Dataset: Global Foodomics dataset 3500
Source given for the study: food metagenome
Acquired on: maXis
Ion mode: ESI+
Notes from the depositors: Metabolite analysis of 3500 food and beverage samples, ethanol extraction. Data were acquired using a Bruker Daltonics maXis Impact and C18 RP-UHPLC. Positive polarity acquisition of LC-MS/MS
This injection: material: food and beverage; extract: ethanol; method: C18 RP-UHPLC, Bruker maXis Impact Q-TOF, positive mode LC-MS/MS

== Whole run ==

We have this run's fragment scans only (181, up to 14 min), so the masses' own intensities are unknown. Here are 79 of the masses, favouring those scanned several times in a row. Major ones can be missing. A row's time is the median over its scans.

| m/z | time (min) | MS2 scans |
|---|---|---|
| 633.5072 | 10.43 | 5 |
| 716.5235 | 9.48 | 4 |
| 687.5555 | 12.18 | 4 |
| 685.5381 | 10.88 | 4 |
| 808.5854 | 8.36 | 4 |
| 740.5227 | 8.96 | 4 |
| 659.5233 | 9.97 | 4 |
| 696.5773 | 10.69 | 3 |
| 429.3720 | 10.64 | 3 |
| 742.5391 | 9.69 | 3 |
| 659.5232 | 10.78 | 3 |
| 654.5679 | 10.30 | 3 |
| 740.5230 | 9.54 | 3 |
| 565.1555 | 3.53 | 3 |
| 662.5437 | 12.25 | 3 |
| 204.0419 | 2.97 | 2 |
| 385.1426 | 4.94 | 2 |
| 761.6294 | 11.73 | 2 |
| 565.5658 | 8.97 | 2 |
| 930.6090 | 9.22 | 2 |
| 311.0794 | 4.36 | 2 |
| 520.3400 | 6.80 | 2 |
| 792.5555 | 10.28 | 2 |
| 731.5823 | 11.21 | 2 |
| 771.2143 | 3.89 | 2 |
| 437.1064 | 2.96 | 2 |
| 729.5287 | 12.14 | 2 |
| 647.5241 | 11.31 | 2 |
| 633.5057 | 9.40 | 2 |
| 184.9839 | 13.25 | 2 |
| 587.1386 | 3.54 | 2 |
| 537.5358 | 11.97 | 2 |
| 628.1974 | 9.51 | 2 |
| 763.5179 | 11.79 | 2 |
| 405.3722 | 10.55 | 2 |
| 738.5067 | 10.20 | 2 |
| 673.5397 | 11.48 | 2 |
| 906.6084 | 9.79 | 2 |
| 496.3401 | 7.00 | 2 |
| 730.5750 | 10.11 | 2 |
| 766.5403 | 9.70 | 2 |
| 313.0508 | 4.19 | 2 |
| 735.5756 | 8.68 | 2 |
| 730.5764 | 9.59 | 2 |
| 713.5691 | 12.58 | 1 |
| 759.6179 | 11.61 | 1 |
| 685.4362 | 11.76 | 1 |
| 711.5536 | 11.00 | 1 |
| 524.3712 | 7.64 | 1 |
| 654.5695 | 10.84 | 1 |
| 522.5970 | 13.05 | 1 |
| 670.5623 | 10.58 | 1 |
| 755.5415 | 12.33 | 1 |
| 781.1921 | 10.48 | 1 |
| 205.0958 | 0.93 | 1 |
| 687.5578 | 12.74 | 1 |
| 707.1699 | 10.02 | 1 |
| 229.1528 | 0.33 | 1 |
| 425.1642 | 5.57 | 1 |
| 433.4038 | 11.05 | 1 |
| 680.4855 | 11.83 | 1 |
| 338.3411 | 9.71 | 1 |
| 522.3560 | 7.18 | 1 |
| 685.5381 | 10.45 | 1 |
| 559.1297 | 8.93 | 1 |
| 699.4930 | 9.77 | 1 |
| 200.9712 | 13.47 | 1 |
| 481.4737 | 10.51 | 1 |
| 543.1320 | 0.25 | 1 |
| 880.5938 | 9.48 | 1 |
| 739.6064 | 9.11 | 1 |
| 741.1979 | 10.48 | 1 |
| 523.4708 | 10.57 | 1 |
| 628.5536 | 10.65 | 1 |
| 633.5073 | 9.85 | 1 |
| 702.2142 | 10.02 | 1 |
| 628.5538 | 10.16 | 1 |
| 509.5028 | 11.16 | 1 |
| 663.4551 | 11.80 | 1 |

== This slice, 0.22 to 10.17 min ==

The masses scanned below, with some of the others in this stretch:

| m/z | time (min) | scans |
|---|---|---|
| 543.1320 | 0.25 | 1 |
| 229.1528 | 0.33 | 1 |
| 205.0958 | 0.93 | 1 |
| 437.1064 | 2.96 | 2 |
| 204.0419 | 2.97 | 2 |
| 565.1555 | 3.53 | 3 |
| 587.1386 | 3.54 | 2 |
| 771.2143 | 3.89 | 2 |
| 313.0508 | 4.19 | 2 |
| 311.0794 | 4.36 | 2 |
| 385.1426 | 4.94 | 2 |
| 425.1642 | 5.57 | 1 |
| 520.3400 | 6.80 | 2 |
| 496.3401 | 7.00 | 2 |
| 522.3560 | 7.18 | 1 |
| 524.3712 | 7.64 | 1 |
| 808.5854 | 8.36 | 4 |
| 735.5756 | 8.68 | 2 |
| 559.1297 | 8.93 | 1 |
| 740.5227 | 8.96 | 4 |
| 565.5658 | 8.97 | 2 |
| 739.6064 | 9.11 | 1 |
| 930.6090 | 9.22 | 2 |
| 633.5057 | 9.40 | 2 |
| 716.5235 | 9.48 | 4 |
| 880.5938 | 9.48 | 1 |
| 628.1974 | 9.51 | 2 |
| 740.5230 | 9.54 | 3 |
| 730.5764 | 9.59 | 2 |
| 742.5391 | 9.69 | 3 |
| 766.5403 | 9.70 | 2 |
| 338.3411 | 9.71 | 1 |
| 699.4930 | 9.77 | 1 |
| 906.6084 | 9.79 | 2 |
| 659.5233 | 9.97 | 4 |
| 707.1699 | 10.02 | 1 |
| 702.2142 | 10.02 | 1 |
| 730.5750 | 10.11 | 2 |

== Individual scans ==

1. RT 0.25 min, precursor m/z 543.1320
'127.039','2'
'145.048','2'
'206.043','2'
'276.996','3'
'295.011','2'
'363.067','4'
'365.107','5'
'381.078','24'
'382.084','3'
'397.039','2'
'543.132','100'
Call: C21H28NaO15+; most likely C21H28O15 as [M+Na]+. No structure assigned. Estimated probability 0.86.
Peak assignments: 127.039 C6H7O3+; 145.048 C6H9O4+; 363.067 C15H16NaO9+; 365.107 C14H21O11+; 543.132 C21H28NaO15+ (precursor)

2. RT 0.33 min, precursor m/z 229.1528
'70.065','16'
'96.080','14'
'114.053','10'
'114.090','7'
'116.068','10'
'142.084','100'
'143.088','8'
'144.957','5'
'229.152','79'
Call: Tentatively Tmap, CC(C(=O)N1CCCC1C(=O)[O-])[N+](C)(C)C (C11H21N2O3, [M]+). Estimated probability 0.68.
Chance of each structure: Tmap, CC(C(=O)N1CCCC1C(=O)[O-])[N+](C)(C)C as [M]+ (68%); C[N+](C)(C)CCC(=O)N1CCCC1C(=O)O as [M]+ (in silico) (3%); other (29%)
Peak assignments: 70.065 C4H8N+; 96.080 C6H10N+; 114.053 C5H8NO2+; 114.090 C6H12NO+; 116.068 C5H10NO2+; 142.084 C7H12NO2+ loss of C4H9NO; 229.152 C11H21N2O3+ (precursor)

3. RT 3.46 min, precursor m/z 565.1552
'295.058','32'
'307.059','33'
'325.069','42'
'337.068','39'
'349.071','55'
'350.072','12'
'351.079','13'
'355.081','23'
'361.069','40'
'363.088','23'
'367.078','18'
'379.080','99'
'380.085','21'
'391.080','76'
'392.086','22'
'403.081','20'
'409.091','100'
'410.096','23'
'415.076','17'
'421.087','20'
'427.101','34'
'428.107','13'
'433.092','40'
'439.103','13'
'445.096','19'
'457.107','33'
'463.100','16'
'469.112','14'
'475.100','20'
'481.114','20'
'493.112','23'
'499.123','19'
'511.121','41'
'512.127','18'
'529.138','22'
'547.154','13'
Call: [M+H]+, C26H28O14, O=c1cc(-c2ccc(O)cc2)oc2c(C3OC(CO)C(O)C(O)C3O)c(O)c(C3OCC(O)C(O)C3O)c(O)c12, Isoschaftoside [level 2] Regioisomers cannot be ruled out by MS2. Class: Flavonoids.
Peak assignments: 295.058 C17H11O5+; 307.059 C18H11O5+; 325.069 C18H13O6+; 337.068 C19H13O6+; 349.071 C13H17O11+; 363.088 C14H19O11+; 367.078 C20H15O7+; 391.080 C15H19O12+; 409.091 C15H21O13+; 415.076 C24H15O7+; 421.087 C23H17O8+; 445.096 C18H21O13+; 493.112 C26H21O10+; 499.123 C25H23O11+; 511.121 C26H23O11+ loss of 3 H2O

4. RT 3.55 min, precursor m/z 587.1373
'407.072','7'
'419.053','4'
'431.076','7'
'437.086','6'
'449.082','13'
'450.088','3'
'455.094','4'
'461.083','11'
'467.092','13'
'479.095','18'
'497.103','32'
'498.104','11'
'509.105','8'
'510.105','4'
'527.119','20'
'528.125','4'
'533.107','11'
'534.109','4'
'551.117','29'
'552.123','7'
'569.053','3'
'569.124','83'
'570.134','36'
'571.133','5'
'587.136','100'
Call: Appears at about the same time as scan 3, and together they fit one molecule, C26H28O14, as [M+H]+ there and [M+Na]+ here. Without that clue: Tentatively Schaftoside, O=c1cc(-c2ccc(O)cc2)oc2c(C3OCC(O)C(O)C3O)c(O)c(C3OC(CO)C(O)C(O)C3O)c(O)c12 (C26H28O14, [M+Na]+). Estimated probability 0.60. Class: Flavonoids.
Chance of each structure for C26H28O14 [M+Na]+: Schaftoside, O=c1cc(-c2ccc(O)cc2)oc2c(C3OCC(O)C(O)C3O)c(O)c(C3OC(CO)C(O)C(O)C3O)c(O)c12 (60%); Isoschaftoside, O=c1cc(-c2ccc(O)cc2)oc2c(C3OC(CO)C(O)C(O)C3O)c(O)c(C3OCC(O)C(O)C3O)c(O)c12 (11%); COc1ccc(-c2cc(=O)c3c(O)c(C4OCC(O)C(O)C4O)c(O)c(C4OCC(O)C(O)C4O)c3o2)cc1O (3%); other (26%)
Peak assignments: 407.072 C20H16NaO8+; 419.053 C17H16NaO11+; 569.124 C26H26NaO13+ loss of H2O; 587.136 C26H28NaO14+ (precursor)

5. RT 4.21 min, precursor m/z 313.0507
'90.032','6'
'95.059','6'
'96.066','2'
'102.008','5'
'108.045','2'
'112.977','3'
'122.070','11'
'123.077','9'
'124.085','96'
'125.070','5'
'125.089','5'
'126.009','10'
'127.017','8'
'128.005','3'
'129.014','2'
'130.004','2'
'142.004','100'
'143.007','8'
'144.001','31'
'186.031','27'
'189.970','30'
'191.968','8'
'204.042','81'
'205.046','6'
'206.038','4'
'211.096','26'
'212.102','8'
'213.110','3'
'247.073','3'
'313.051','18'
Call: Tentatively Cc1cc(C)nc(NS(=O)(=O)c2ccc(N)c(Cl)c2)n1 (C12H13ClN4O2S, [M+H]+). Estimated probability 0.65. Class: Benzene and substituted derivatives.
Chance of each structure for C12H13ClN4O2S [M+H]+: Cc1cc(C)nc(NS(=O)(=O)c2ccc(N)c(Cl)c2)n1 (65%); Cc1cc(C)nc(NS(=O)(=O)c2ccc(N)cc2Cl)n1 (5%); other (30%)
Peak assignments: 90.032 C6H4N+; 95.059 C5H7N2+; 122.070 C6H8N3+; 124.085 C6H10N3+; 125.070 C6H9N2O+; 126.009 C6H5ClN+; 142.004 C6H5ClNO+; 189.970 C6H5ClNO2S+; 211.096 C12H11N4+; 313.051 C12H14ClN4O2S+ (precursor)

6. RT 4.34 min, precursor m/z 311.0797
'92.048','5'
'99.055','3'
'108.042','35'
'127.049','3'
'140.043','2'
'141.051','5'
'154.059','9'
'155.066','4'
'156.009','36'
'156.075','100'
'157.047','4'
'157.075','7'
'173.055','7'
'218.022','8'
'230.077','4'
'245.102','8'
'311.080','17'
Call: Likely Sulfadimethoxine, COc1cc(NS(=O)(=O)c2ccc(N)cc2)nc(OC)n1 (C12H14N4O4S, [M+H]+). Estimated probability 0.78. Class: Benzene and substituted derivatives.
Chance of each structure for C12H14N4O4S [M+H]+: Sulfadimethoxine, COc1cc(NS(=O)(=O)c2ccc(N)cc2)nc(OC)n1 (78%); sulphamoprine, COc1cc(OC)nc(NS(=O)(=O)c2ccc(N)cc2)n1 (9%); Sulfadoxine, COc1ncnc(NS(=O)(=O)c2ccc(N)cc2)c1OC (5%); other (8%)
Peak assignments: 92.048 C6H6N+ (*c1ccc(N)cc1); 154.059 C6H8N3O2+ (*Nc1cc(OC)nc(OC)n1); 156.075 C6H10N3O2+ (*Nc1cc(OC)nc(OC)n1); 157.075 C10H9N2+; 173.055 C6H9N2O4+; 218.022 C6H8N3O4S+ (*S(=O)(=O)Nc1cc(OC)nc(OC)n1); 245.102 C12H13N4O2+ loss of H2O2S; 311.080 C12H15N4O4S+ (precursor)

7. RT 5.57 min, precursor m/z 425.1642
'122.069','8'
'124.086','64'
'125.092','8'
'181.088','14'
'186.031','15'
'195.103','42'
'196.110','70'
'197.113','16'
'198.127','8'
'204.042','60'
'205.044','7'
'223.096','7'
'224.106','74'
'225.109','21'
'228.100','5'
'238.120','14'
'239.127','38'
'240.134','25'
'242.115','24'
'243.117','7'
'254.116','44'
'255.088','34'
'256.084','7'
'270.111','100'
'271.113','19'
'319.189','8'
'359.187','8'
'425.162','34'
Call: Candidate ion formulas, none certain: C22H25N4O3S+, score 0.22. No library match.

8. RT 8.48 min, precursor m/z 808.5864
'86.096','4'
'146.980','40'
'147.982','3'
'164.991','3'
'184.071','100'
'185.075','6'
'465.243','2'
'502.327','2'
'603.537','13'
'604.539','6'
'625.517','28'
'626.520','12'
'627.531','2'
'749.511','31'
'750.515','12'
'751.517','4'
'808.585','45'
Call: A weak lead: PC 38:5, C46H82NO8P, [M+H]+. A better scan would help confirm this. Estimated probability 0.57.
Peak assignments: 86.096 C5H12N+; 184.071 C5H15NO4P+; 749.511 C43H74O8P+ loss of C3H9N; 808.585 C46H83NO8P+ (precursor)

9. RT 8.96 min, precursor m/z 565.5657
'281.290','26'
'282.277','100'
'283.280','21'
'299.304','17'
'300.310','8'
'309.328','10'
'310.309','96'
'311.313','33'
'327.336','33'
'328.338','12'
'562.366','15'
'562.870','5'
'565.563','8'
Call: [M+H]+ of C36H72N2O2; a weak lead is N-[2-(hexadecanoylamino)ethyl]octadecanamide, CCCCCCCCCCCCCCCCCC(=O)NCCNC(=O)CCCCCCCCCCCCCCC or something close to it. Estimated probability 0.52. Class: Fatty Acyls.
Chance of each structure for C36H72N2O2 [M+H]+: N-[2-(hexadecanoylamino)ethyl]octadecanamide, CCCCCCCCCCCCCCCCCC(=O)NCCNC(=O)CCCCCCCCCCCCCCC (43%); other (57%)
Peak assignments: 282.277 C18H36NO+; 299.304 C18H39N2O+; 310.309 C20H40NO+; 327.336 C20H43N2O+; 565.563 C36H73N2O2+ (precursor)

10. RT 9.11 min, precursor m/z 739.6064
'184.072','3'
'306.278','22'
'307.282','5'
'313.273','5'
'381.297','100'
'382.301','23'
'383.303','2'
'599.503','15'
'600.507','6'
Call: Ion formula probably C42H84NaO8+. Estimated probability 0.88.
Peak assignments: 313.273 C19H37O3+

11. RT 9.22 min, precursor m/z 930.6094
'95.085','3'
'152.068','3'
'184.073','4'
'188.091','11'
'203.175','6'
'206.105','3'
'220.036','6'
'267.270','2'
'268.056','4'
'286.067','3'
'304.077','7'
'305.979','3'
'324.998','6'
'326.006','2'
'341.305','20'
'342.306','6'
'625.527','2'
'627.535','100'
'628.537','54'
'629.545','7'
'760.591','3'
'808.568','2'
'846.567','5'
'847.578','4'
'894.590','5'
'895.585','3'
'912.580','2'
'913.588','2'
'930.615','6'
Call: C49H89NO13P+; most likely C49H88NO13P as [M+H]+. No structure assigned. Estimated probability 0.78. Class: Glycerophospholipids. A better scan would help confirm this.
Peak assignments: 188.091 C8H14NO4+; 627.535 C41H71O4+; 628.537 C37H75NO4P+; 629.545 C41H73O4+

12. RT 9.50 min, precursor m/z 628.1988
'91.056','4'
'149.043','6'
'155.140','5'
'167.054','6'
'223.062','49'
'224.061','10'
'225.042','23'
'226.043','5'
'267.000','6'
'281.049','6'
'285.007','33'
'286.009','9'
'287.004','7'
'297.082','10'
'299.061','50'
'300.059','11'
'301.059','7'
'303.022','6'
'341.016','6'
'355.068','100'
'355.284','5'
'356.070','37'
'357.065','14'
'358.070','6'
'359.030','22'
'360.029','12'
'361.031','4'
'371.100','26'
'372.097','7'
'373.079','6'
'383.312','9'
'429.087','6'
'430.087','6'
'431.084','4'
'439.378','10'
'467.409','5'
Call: Likely siloxane background ion. A better scan would help confirm this. Estimated probability 0.93.

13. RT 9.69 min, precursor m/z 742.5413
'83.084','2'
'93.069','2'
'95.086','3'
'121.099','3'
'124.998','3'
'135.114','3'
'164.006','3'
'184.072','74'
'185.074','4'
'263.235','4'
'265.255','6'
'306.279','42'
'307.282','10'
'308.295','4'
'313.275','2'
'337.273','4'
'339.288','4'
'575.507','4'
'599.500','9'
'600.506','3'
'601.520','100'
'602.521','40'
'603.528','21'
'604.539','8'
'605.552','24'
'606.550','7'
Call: Composition C41H77NO8P+; not identified further. Estimated probability 0.99. Class: Glycerophospholipids.
Peak assignments: 184.072 C5H15NO4P+; 263.235 C18H31O+; 306.279 C20H36NO+; 337.273 C21H37O3+; 599.500 C39H67O4+; 603.528 C39H71O4+

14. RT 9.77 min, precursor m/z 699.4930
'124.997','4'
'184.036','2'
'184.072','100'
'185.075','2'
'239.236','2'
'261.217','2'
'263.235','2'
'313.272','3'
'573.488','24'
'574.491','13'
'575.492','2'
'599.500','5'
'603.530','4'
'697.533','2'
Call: Candidate ion formulas, none certain: C39H72O8P+, score 0.16. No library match.

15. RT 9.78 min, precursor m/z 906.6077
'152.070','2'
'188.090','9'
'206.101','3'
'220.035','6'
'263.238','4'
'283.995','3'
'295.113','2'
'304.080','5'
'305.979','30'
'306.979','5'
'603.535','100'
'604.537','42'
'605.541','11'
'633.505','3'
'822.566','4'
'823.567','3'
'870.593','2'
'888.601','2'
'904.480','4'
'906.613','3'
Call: C47H89NO13P+; most likely C47H88NO13P as [M+H]+. No structure assigned. Estimated probability 0.99. Class: Glycerophospholipids.
Chance of each structure for C47H88NO13P [M+H]+: CCCCCC=CCC=CCCCCCCCC(=O)OC(COC(=O)CCCCCCCCCCCCCCCCC)COP(=O)(O)OCCNCC1(O)OCC(O)C(O)C1O (46%); other (54%)
Peak assignments: 188.090 C8H14NO4+; 220.035 C7H11NO5P+; 304.080 C15H14NO6+; 603.535 C39H71O4+

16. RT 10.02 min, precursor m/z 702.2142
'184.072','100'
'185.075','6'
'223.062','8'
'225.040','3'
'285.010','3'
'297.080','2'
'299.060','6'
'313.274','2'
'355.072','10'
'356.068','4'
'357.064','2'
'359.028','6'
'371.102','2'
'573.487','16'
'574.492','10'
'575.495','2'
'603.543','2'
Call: Likely siloxane background ion. Estimated probability 0.95.

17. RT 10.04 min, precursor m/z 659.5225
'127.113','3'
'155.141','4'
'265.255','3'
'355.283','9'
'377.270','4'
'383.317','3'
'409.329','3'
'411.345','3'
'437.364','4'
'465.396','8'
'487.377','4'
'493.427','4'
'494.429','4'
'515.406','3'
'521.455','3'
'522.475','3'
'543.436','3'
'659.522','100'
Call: Ion formula probably C39H72NaO6+.
Peak assignments: 155.141 C10H19O+; 355.283 C21H39O4+; 515.406 C31H56NaO4+; 521.455 C33H61O4+; 543.436 C33H60NaO4+; 659.522 C39H72NaO6+ (precursor)

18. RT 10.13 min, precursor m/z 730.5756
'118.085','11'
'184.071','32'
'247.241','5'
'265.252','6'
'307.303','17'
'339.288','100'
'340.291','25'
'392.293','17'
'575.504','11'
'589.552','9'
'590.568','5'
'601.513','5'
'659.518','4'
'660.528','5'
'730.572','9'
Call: Composition C41H81NO7P+; not identified further. Estimated probability 0.99. Class: Glycerophospholipids.
Peak assignments: 118.085 C5H12NO2+; 184.071 C5H15NO4P+; 247.241 C18H31+; 265.252 C18H33O+; 339.288 C21H39O3+; 589.552 C39H73O3+; 601.513 C39H69O4+; 660.528 C37H75NO6P+ loss of C4H6O; 730.572 C41H81NO7P+ (precursor)

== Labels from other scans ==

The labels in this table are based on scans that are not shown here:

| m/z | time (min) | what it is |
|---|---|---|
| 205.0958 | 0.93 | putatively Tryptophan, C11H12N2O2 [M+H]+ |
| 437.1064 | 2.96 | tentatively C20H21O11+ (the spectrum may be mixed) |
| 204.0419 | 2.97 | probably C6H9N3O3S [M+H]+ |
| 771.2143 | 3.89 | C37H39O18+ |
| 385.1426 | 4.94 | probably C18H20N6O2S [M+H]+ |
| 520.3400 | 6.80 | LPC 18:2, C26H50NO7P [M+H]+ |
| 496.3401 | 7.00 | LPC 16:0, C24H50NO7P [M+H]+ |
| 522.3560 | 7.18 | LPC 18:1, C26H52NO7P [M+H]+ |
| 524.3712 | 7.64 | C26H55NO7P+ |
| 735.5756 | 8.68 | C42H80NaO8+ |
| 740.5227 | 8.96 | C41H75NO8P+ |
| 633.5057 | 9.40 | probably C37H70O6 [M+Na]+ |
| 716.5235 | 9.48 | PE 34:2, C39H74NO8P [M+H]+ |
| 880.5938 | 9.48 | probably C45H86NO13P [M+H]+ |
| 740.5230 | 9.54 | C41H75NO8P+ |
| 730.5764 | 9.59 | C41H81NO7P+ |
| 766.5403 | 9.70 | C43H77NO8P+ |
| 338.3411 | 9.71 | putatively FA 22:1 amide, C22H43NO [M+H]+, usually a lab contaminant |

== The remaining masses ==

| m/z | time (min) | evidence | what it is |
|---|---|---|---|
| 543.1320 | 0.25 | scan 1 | probably C21H28O15 [M+Na]+ |
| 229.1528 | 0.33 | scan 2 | tentatively Tmap, C11H21N2O3 [M]+ |
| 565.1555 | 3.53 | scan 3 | putatively Isoschaftoside, C26H28O14 [M+H]+ |
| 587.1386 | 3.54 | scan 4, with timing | tentatively Schaftoside, C26H28O14 [M+Na]+, though it may just be [M+Na]+ of the molecule that gives 565.1555 (putatively Isoschaftoside) |
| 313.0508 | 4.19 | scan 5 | tentatively Cc1cc(C)nc(NS(=O)(=O)c2ccc(N)c(Cl)c2)n1, C12H13ClN4O2S [M+H]+, often an added standard |
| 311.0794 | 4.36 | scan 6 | likely Sulfadimethoxine, C12H14N4O4S [M+H]+, often an added standard |
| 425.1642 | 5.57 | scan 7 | unknown |
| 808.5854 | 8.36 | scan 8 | tentatively PC 38:5, C46H82NO8P [M+H]+ |
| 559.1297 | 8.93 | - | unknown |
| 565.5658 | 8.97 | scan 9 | tentatively N-[2-(hexadecanoylamino)ethyl]octadecanamide or an isomer, C36H72N2O2 [M+H]+, usually a lab contaminant |
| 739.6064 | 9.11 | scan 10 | tentatively C42H84NaO8+ |
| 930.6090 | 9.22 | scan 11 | probably C49H88NO13P [M+H]+ |
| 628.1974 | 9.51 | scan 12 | probably a siloxane background ion |
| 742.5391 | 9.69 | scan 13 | C41H77NO8P+ |
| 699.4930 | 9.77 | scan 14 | unknown |
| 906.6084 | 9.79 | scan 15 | probably C47H88NO13P [M+H]+ |
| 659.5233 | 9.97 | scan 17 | tentatively C39H72NaO6+ |
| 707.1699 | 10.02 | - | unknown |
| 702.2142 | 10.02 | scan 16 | probably a siloxane background ion |
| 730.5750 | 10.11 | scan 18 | C41H81NO7P+ |